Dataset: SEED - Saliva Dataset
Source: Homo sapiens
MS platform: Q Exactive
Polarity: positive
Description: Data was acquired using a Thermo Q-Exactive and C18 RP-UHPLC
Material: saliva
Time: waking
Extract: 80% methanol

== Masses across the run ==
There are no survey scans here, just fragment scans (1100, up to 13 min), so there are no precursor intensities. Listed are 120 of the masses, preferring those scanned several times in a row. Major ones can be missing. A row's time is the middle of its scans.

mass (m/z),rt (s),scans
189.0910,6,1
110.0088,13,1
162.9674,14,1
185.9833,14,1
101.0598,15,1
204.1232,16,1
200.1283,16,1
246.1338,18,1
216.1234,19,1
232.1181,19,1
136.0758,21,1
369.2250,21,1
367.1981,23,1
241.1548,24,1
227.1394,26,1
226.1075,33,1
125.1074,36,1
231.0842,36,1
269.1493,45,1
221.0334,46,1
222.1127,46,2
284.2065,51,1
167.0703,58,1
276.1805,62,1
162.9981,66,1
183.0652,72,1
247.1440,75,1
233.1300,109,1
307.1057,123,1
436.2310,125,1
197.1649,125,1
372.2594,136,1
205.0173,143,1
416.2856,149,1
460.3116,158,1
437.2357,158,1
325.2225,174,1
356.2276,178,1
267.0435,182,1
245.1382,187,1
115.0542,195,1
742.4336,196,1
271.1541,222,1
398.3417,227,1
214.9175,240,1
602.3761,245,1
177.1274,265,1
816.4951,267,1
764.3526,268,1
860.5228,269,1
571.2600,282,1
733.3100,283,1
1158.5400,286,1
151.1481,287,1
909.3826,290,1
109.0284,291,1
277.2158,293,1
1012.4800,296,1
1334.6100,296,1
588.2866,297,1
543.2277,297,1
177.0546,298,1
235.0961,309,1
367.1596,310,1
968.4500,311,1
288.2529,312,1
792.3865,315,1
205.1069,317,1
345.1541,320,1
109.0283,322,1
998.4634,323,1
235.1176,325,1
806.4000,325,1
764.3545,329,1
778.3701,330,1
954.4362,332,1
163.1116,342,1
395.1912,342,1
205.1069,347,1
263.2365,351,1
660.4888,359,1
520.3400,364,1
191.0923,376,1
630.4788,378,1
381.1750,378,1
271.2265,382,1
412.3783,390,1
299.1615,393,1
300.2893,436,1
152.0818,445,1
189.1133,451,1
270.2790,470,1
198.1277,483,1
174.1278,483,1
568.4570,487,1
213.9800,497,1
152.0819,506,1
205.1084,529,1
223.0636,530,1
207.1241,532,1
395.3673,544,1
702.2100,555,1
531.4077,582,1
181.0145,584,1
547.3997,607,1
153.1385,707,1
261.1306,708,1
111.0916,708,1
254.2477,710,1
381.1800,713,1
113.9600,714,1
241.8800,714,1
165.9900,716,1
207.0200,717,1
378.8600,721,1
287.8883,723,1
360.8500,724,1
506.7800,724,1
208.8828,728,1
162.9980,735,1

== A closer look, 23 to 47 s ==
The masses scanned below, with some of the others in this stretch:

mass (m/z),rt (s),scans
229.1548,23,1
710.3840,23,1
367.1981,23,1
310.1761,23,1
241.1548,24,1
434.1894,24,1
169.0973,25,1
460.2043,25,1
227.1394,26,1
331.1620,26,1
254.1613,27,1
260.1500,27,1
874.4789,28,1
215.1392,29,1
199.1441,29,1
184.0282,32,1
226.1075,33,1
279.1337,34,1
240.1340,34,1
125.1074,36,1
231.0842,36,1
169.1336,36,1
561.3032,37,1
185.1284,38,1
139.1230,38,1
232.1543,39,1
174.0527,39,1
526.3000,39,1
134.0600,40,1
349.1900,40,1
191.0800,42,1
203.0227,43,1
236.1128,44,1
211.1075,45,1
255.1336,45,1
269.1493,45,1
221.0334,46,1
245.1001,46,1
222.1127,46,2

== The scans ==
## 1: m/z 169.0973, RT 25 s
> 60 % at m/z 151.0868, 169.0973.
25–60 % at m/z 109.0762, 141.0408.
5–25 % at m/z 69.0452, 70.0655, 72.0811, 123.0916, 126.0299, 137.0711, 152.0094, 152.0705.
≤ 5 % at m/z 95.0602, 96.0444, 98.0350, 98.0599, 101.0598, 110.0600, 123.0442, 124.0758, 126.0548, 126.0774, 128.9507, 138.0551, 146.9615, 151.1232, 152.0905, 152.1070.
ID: C8H13N2O2+; most likely C8H12N2O2 as [M+H]+. No structure assigned. Confidence 0.85.
Peaks: 169.0973 = C8H13N2O2+ precursor; 152.0705 = C8H10NO2+; 151.0868 = C8H11N2O+; 137.0711 = C7H9N2O+; 126.0548 = C6H8NO2+; 124.0758 = C7H10NO+; 123.0916 = C7H11N2+; 109.0762 = C6H9N2+; 72.0811 = C4H10N+; 70.0655 = C4H8N+; 69.0452 = C3H5N2+

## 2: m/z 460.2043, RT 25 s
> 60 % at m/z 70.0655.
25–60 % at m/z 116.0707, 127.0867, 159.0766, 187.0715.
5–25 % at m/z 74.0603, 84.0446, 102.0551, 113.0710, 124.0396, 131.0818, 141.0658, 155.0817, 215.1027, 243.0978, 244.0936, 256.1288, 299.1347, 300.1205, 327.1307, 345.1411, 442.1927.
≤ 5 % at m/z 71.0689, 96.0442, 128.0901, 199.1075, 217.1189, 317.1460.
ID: C18H30N5O9+; most likely C18H29N5O9 as [M+H]+. No structure assigned. Confidence 0.96. Likely class: Polypeptides.
Structure candidates for C18H29N5O9 [M+H]+, most likely first: CC(O)C(NC(=O)CNC(=O)C(CCC(=O)O)NC(=O)CN)C(=O)N1CCCC1C(=O)O (in silico), p=0.12; other, p=0.88
Peaks: 442.1927 = C18H28N5O8+; 345.1411 = C13H21N4O7+; 327.1307 = C13H19N4O6+; 317.1460 = C12H21N4O6+; 256.1288 = C11H18N3O4+; 244.0936 = C9H14N3O5+; 243.0978 = C10H15N2O5+; 215.1027 = C9H15N2O4+; 187.0715 = C7H11N2O4+; 159.0766 = C6H11N2O3+; 155.0817 = C7H11N2O2+; 141.0658 = C6H9N2O2+; 131.0818 = C5H11N2O2+; 127.0867 = C6H11N2O+; 124.0396 = C6H6NO2+; 116.0707 = C5H10NO2+; 113.0710 = C5H9N2O+; 102.0551 = C4H8NO2+; 84.0446 = C4H6NO+; 74.0603 = C3H8NO+; 70.0655 = C4H8N+

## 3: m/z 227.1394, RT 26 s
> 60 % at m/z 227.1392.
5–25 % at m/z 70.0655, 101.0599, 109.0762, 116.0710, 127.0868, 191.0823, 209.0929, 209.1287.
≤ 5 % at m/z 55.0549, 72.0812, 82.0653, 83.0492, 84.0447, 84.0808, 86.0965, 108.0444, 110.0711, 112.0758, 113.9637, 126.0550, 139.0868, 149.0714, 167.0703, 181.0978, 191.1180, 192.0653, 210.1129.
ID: Composition C11H19N2O3+; not identified further. Confidence 0.95.
Peaks: 227.1392 = C11H19N2O3+ precursor; 210.1129 = C11H16NO3+; 209.1287 = C11H17N2O2+; 191.1180 = C11H15N2O+; 181.0978 = C9H13N2O2+; 167.0703 = C9H11O3+; 149.0714 = C8H9N2O+; 139.0868 = C7H11N2O+; 127.0868 = C6H11N2O+; 126.0550 = C6H8NO2+; 116.0710 = C5H10NO2+; 112.0758 = C6H10NO+; 109.0762 = C6H9N2+; 108.0444 = C6H6NO+; 101.0599 = C5H9O2+; 86.0965 = C5H12N+; 84.0808 = C5H10N+; 84.0447 = C4H6NO+; 83.0492 = C5H7O+; 82.0653 = C5H8N+; 72.0812 = C4H10N+; 70.0655 = C4H8N+; 55.0549 = C4H7+

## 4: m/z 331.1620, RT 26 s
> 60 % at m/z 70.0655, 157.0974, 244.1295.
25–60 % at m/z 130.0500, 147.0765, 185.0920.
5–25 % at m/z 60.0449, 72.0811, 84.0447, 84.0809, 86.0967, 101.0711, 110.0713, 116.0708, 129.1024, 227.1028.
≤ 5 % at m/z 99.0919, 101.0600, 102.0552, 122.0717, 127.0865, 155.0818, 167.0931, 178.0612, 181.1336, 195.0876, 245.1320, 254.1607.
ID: C13H23N4O6+; most likely C13H22N4O6 as [M+H]+. No structure assigned. Confidence 1.00. Likely class: Polypeptides.
Structure candidates for C13H22N4O6 [M+H]+, most likely first: Ser-Pro-Gln, NC(=O)CCC(NC(=O)C1CCCN1C(=O)C(N)CO)C(=O)O, p=0.49; other, p=0.51
Peaks: 244.1295 = C10H18N3O4+; 227.1028 = C10H15N2O4+; 195.0876 = C8H11N4O2+; 185.0920 = C8H13N2O3+; 178.0612 = C8H8N3O2+; 167.0931 = C7H11N4O+; 157.0974 = C7H13N2O2+; 147.0765 = C5H11N2O3+; 130.0500 = C5H8NO3+; 129.1024 = C6H13N2O+; 127.0865 = C6H11N2O+; 122.0717 = C6H8N3+; 116.0708 = C5H10NO2+; 110.0713 = C5H8N3+; 102.0552 = C4H8NO2+; 101.0711 = C4H9N2O+; 86.0967 = C5H12N+; 84.0809 = C5H10N+; 84.0447 = C4H6NO+; 72.0811 = C4H10N+; 70.0655 = C4H8N+; 60.0449 = C2H6NO+

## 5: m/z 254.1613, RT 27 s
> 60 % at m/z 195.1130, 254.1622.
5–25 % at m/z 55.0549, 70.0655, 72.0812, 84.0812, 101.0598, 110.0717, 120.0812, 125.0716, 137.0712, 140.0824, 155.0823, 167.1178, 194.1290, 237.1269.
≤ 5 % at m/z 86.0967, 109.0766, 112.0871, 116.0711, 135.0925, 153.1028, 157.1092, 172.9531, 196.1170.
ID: C11H20N5O2+; most likely C11H19N5O2 as [M+H]+. No structure assigned. Confidence 0.96. Likely class: Carboxylic acids and derivatives.
Structure candidates for C11H19N5O2 [M+H]+, most likely first: Verpacamide A, NC(N)=NCCCC1NC(=O)C2CCCN2C1=O, p=0.49; other, p=0.51
Peaks: 254.1622 = C11H20N5O2+ precursor; 195.1130 = C10H15N2O2+; 194.1290 = C10H16N3O+; 167.1178 = C9H15N2O+; 155.0823 = C7H11N2O2+; 140.0824 = C6H10N3O+; 137.0712 = C7H9N2O+; 125.0716 = C6H9N2O+; 120.0812 = C8H10N+; 110.0717 = C5H8N3+; 109.0766 = C6H9N2+; 101.0598 = C5H9O2+; 86.0967 = C5H12N+; 84.0812 = C5H10N+; 72.0812 = C4H10N+; 70.0655 = C4H8N+; 55.0549 = C4H7+

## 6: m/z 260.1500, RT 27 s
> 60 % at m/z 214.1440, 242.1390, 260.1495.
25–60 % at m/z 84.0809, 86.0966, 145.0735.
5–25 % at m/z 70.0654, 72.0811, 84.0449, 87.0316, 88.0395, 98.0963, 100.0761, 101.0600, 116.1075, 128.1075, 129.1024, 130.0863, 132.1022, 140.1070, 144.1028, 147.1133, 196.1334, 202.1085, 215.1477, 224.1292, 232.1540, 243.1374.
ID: Composition C12H22NO5+; not identified further. Confidence 0.98. Likely class: Carboxylic acids and derivatives.
Peaks: 260.1495 = C12H22NO5+ precursor; 242.1390 = C12H20NO4+; 232.1540 = C11H22NO4+; 224.1292 = C12H18NO3+; 214.1440 = C11H20NO3+; 202.1085 = C9H16NO4+; 196.1334 = C11H18NO2+; 144.1028 = C7H14NO2+; 140.1070 = C8H14NO+; 132.1022 = C6H14NO2+; 130.0863 = C6H12NO2+; 128.1075 = C7H14NO+; 116.1075 = C6H14NO+; 101.0600 = C5H9O2+; 100.0761 = C5H10NO+; 98.0963 = C6H12N+; 88.0395 = C3H6NO2+; 86.0966 = C5H12N+; 84.0809 = C5H10N+; 84.0449 = C4H6NO+; 72.0811 = C4H10N+; 70.0654 = C4H8N+

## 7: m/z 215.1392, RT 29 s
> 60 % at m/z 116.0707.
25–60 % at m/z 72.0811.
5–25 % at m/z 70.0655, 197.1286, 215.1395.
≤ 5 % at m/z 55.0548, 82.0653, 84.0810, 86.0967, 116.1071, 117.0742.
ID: [M+H]+, C10H18N2O3, CC(C)C(N)C(=O)N1CCCC1C(=O)O, Valylproline [level 2]. Belongs to Carboxylic acids and derivatives.
Peaks: 215.1395 = C10H19N2O3+ precursor; 116.0707 = C5H10NO2+; 86.0967 = C5H12N+; 84.0810 = C5H10N+; 72.0811 = C4H10N+ valine immonium; 70.0655 = C4H8N+ pyrrolinium (proline/pyrrolidine immonium); 55.0548 = C4H7+

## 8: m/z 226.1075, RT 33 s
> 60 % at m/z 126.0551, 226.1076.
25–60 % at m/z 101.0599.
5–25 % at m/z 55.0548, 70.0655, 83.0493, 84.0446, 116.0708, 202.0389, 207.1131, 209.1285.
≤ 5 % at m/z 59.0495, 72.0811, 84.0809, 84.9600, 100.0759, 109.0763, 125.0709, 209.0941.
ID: C11H16NO4+; most likely C11H15NO4 as [M+H]+. No structure assigned. Confidence 0.87.
Structure candidates for C11H15NO4 [M+H]+, most likely first: 5-(3-hydroxy-2-methyl-4-oxo-1-pyridinyl)pentanoic acid, Cc1c(O)c(=O)ccn1CCCCC(=O)O, p=0.09; Cc1cc(O)cc(=O)n1CCCCC(=O)O (in silico), p=0.05; other, p=0.86
Peaks: 226.1076 = C11H16NO4+ precursor; 126.0551 = C6H8NO2+; 116.0708 = C5H10NO2+; 101.0599 = C5H9O2+; 84.0446 = C4H6NO+; 83.0493 = C5H7O+; 72.0811 = C4H10N+; 70.0655 = C4H8N+; 55.0548 = C4H7+

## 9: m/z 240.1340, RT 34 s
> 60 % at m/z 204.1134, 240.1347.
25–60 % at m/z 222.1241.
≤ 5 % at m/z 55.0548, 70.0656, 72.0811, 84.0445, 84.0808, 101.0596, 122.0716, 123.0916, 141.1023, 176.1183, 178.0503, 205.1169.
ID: C11H18N3O3+; most likely C11H17N3O3 as [M+H]+. No structure assigned. Confidence 0.96.
Peaks: 240.1347 = C11H18N3O3+ precursor; 222.1241 = C11H16N3O2+; 204.1134 = C11H14N3O+; 176.1183 = C10H14N3+; 141.1023 = C7H13N2O+; 122.0716 = C6H8N3+; 101.0596 = C5H9O2+; 84.0445 = C4H6NO+; 70.0656 = C4H8N+; 55.0548 = C4H7+

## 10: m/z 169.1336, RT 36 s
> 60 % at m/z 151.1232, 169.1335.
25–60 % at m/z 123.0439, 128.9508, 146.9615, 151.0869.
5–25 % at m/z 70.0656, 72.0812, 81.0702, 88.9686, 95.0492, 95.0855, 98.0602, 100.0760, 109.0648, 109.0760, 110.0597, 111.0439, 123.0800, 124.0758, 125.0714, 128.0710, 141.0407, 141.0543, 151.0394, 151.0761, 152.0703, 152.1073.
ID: Composition C9H17N2O+; not identified further. Confidence 0.99.
Peaks: 169.1335 = C9H17N2O+ precursor; 152.1073 = C9H14NO+; 151.1232 = C9H15N2+; 125.0714 = C6H9N2O+; 124.0758 = C7H10NO+; 123.0800 = C8H11O+; 110.0597 = C6H8NO+; 109.0760 = C6H9N2+; 109.0648 = C7H9O+; 100.0760 = C5H10NO+; 98.0602 = C5H8NO+; 95.0855 = C7H11+; 95.0492 = C6H7O+; 81.0702 = C6H9+; 72.0812 = C4H10N+; 70.0656 = C4H8N+

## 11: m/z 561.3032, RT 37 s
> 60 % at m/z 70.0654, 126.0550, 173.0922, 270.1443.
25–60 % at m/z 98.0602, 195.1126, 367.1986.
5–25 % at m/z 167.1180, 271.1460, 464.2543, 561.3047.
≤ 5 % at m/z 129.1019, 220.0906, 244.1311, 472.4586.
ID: C27H41N6O7+; most likely C27H40N6O7 as [M+H]+. No structure assigned. Confidence 0.99. Likely class: Polypeptides.
Structure candidates for C27H40N6O7 [M+H]+, most likely first: O=C(O)CNC(=O)C1CCCN1C(=O)C1CCCN1C(=O)C1CCCN1C(=O)C1CCCN1C(=O)C1CCCN1 (in silico), p=0.20; O=C(O)C1CCCN1C(=O)CNC(=O)C1CCCN1C(=O)C1CCCN1C(=O)C1CCCN1C(=O)C1CCCN1 (in silico), p=0.03; other, p=0.77
Peaks: 561.3047 = C27H41N6O7+ precursor; 367.1986 = C17H27N4O5+; 270.1443 = C12H20N3O4+; 195.1126 = C10H15N2O2+; 173.0922 = C7H13N2O3+; 167.1180 = C9H15N2O+; 129.1019 = C6H13N2O+; 126.0550 = C6H8NO2+; 98.0602 = C5H8NO+; 70.0654 = C4H8N+

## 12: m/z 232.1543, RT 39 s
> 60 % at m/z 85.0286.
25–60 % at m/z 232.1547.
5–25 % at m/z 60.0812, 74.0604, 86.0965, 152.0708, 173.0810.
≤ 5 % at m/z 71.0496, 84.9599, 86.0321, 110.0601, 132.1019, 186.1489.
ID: Level 3: CAR 4:0 | C11H21NO4 | [M+H]+. The spectrum gives chain length, not branching or attachment site.
Peaks: 232.1547 = C11H22NO4+ precursor; 173.0810 = C8H13O4+; 152.0708 = C8H10NO2+; 132.1019 = C6H14NO2+; 86.0965 = C5H12N+; 85.0286 = C4H5O2+; 74.0604 = C3H8NO+; 60.0812 = C3H10N+

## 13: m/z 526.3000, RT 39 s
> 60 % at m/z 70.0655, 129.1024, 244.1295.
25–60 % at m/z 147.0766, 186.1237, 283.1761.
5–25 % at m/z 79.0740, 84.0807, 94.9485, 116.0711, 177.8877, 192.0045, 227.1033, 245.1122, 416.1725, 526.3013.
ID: C23H40N7O7+; most likely C23H39N7O7 as [M+H]+. No structure assigned. Confidence 0.99. Likely class: Polypeptides.
Structure candidates for C23H39N7O7 [M+H]+, most likely first: NCCCCC(NC(=O)CNC(=O)C1CCCN1)C(=O)N1CCCC1C(=O)NC(CCC(N)=O)C(=O)O (in silico), p=0.17; NCCCCC(NC(=O)C1CCCN1C(=O)CN)C(=O)N1CCCC1C(=O)NC(CCC(N)=O)C(=O)O (in silico), p=0.03; other, p=0.80
Peaks: 526.3013 = C23H40N7O7+ precursor; 244.1295 = C10H18N3O4+; 186.1237 = C8H16N3O2+; 147.0766 = C5H11N2O3+; 129.1024 = C6H13N2O+; 116.0711 = C5H10NO2+; 84.0807 = C5H10N+; 70.0655 = C4H8N+

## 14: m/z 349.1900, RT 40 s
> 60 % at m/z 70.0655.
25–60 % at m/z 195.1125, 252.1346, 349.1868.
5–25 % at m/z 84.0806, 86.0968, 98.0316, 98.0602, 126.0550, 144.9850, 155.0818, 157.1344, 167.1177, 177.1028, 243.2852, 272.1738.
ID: Formula candidates: C14H29N4O4S+, score 0.53. The first would be C14H28N4O4S as [M+H]+. If C14H29N4O4S+: assigned ions: 252.1346 C12H18N3O3+, 195.1125 C10H15N2O2+, 177.1028 C10H13N2O+, 167.1177 C9H15N2O+, 157.1344 C8H17N2O+, 155.0818 C7H11N2O2+, 126.0550 C6H8NO2+, 98.0602 C5H8NO+, 86.0968 C5H12N+, 84.0806 C5H10N+, 70.0655 C4H8N+. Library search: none.

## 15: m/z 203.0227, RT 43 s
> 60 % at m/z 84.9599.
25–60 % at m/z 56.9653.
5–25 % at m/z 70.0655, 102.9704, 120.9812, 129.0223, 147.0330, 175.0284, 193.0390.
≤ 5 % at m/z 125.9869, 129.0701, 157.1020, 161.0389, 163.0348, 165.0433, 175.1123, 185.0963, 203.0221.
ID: Likely calcium adduct ion: CaC6H11O5+. Confidence 0.87.

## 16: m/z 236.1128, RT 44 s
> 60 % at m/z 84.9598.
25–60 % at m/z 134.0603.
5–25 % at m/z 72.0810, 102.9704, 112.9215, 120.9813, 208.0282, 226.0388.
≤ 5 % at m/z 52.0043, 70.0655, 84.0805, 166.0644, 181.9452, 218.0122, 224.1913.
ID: Tentative composition C9H18NO6+. This scan alone may not settle the call. Much of the strong signal is not assigned to this ion.

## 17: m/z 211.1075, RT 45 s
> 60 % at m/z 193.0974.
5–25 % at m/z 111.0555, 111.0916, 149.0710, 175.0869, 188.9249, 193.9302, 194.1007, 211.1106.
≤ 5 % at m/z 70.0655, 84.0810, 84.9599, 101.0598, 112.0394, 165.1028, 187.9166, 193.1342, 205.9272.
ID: C10H15N2O3+; most likely C10H14N2O3 as [M+H]+. No structure assigned. Confidence 0.91.
Peaks: 193.0974 = C10H13N2O2+; 175.0869 = C10H11N2O+; 149.0710 = C8H9N2O+; 111.0916 = C6H11N2+; 111.0555 = C5H7N2O+; 70.0655 = C4H8N+

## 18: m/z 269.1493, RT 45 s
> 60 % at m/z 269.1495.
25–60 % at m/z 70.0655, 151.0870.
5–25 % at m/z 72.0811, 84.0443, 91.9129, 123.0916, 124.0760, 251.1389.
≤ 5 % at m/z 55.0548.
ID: Tentative composition C13H21N2O4+. Confidence 0.75.
Structure candidates for C13H20N2O4 [M+H]+, most likely first: CC1=C(NC(=O)CC(C)CO)N2CCCC2(O)C1=O (in silico), p=0.09; Cladosin F, CC(C)=C1NC(=O)C(C(=N)CC(O)CC(C)O)=C1O, p=0.04; other, p=0.87
Peaks: 269.1495 = C13H21N2O4+ precursor; 251.1389 = C13H19N2O3+; 151.0870 = C8H11N2O+; 124.0760 = C7H10NO+; 123.0916 = C7H11N2+; 84.0443 = C4H6NO+; 72.0811 = C4H10N+; 70.0655 = C4H8N+; 55.0548 = C4H7+

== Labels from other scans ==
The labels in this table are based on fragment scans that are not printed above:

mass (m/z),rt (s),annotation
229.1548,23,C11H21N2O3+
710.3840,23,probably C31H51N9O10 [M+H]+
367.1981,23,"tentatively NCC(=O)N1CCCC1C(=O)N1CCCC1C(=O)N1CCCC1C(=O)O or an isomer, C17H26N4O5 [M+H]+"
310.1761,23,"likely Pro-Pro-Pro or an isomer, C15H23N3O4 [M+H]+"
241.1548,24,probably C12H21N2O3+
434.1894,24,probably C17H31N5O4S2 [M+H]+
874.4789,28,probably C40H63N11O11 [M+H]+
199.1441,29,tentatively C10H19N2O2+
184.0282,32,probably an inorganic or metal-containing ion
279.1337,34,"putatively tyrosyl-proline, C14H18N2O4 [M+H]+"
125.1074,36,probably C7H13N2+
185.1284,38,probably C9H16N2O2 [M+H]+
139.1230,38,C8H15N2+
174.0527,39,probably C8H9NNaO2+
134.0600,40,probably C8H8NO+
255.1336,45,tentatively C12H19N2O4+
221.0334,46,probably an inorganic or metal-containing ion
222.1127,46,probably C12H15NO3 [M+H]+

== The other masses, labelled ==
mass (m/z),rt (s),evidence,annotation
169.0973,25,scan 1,probably C8H12N2O2 [M+H]+
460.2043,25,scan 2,probably C18H29N5O9 [M+H]+
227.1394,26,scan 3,C11H19N2O3+
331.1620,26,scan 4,probably C13H22N4O6 [M+H]+
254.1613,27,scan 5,probably C11H19N5O2 [M+H]+
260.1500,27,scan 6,C12H22NO5+
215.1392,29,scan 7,"putatively Valylproline, C10H18N2O3 [M+H]+"
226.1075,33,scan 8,probably C11H15NO4 [M+H]+
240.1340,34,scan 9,probably C11H17N3O3 [M+H]+
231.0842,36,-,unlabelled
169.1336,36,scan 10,C9H17N2O+
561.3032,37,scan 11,probably C27H40N6O7 [M+H]+
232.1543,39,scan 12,"CAR 4:0, C11H21NO4 [M+H]+"
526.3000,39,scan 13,probably C23H39N7O7 [M+H]+
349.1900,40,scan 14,unlabelled
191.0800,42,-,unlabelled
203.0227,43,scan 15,probably a calcium adduct ion
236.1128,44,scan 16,tentatively C9H18NO6+ (the spectrum may be mixed)
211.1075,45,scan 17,probably C10H14N2O3 [M+H]+
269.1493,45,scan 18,tentatively C13H21N2O4+
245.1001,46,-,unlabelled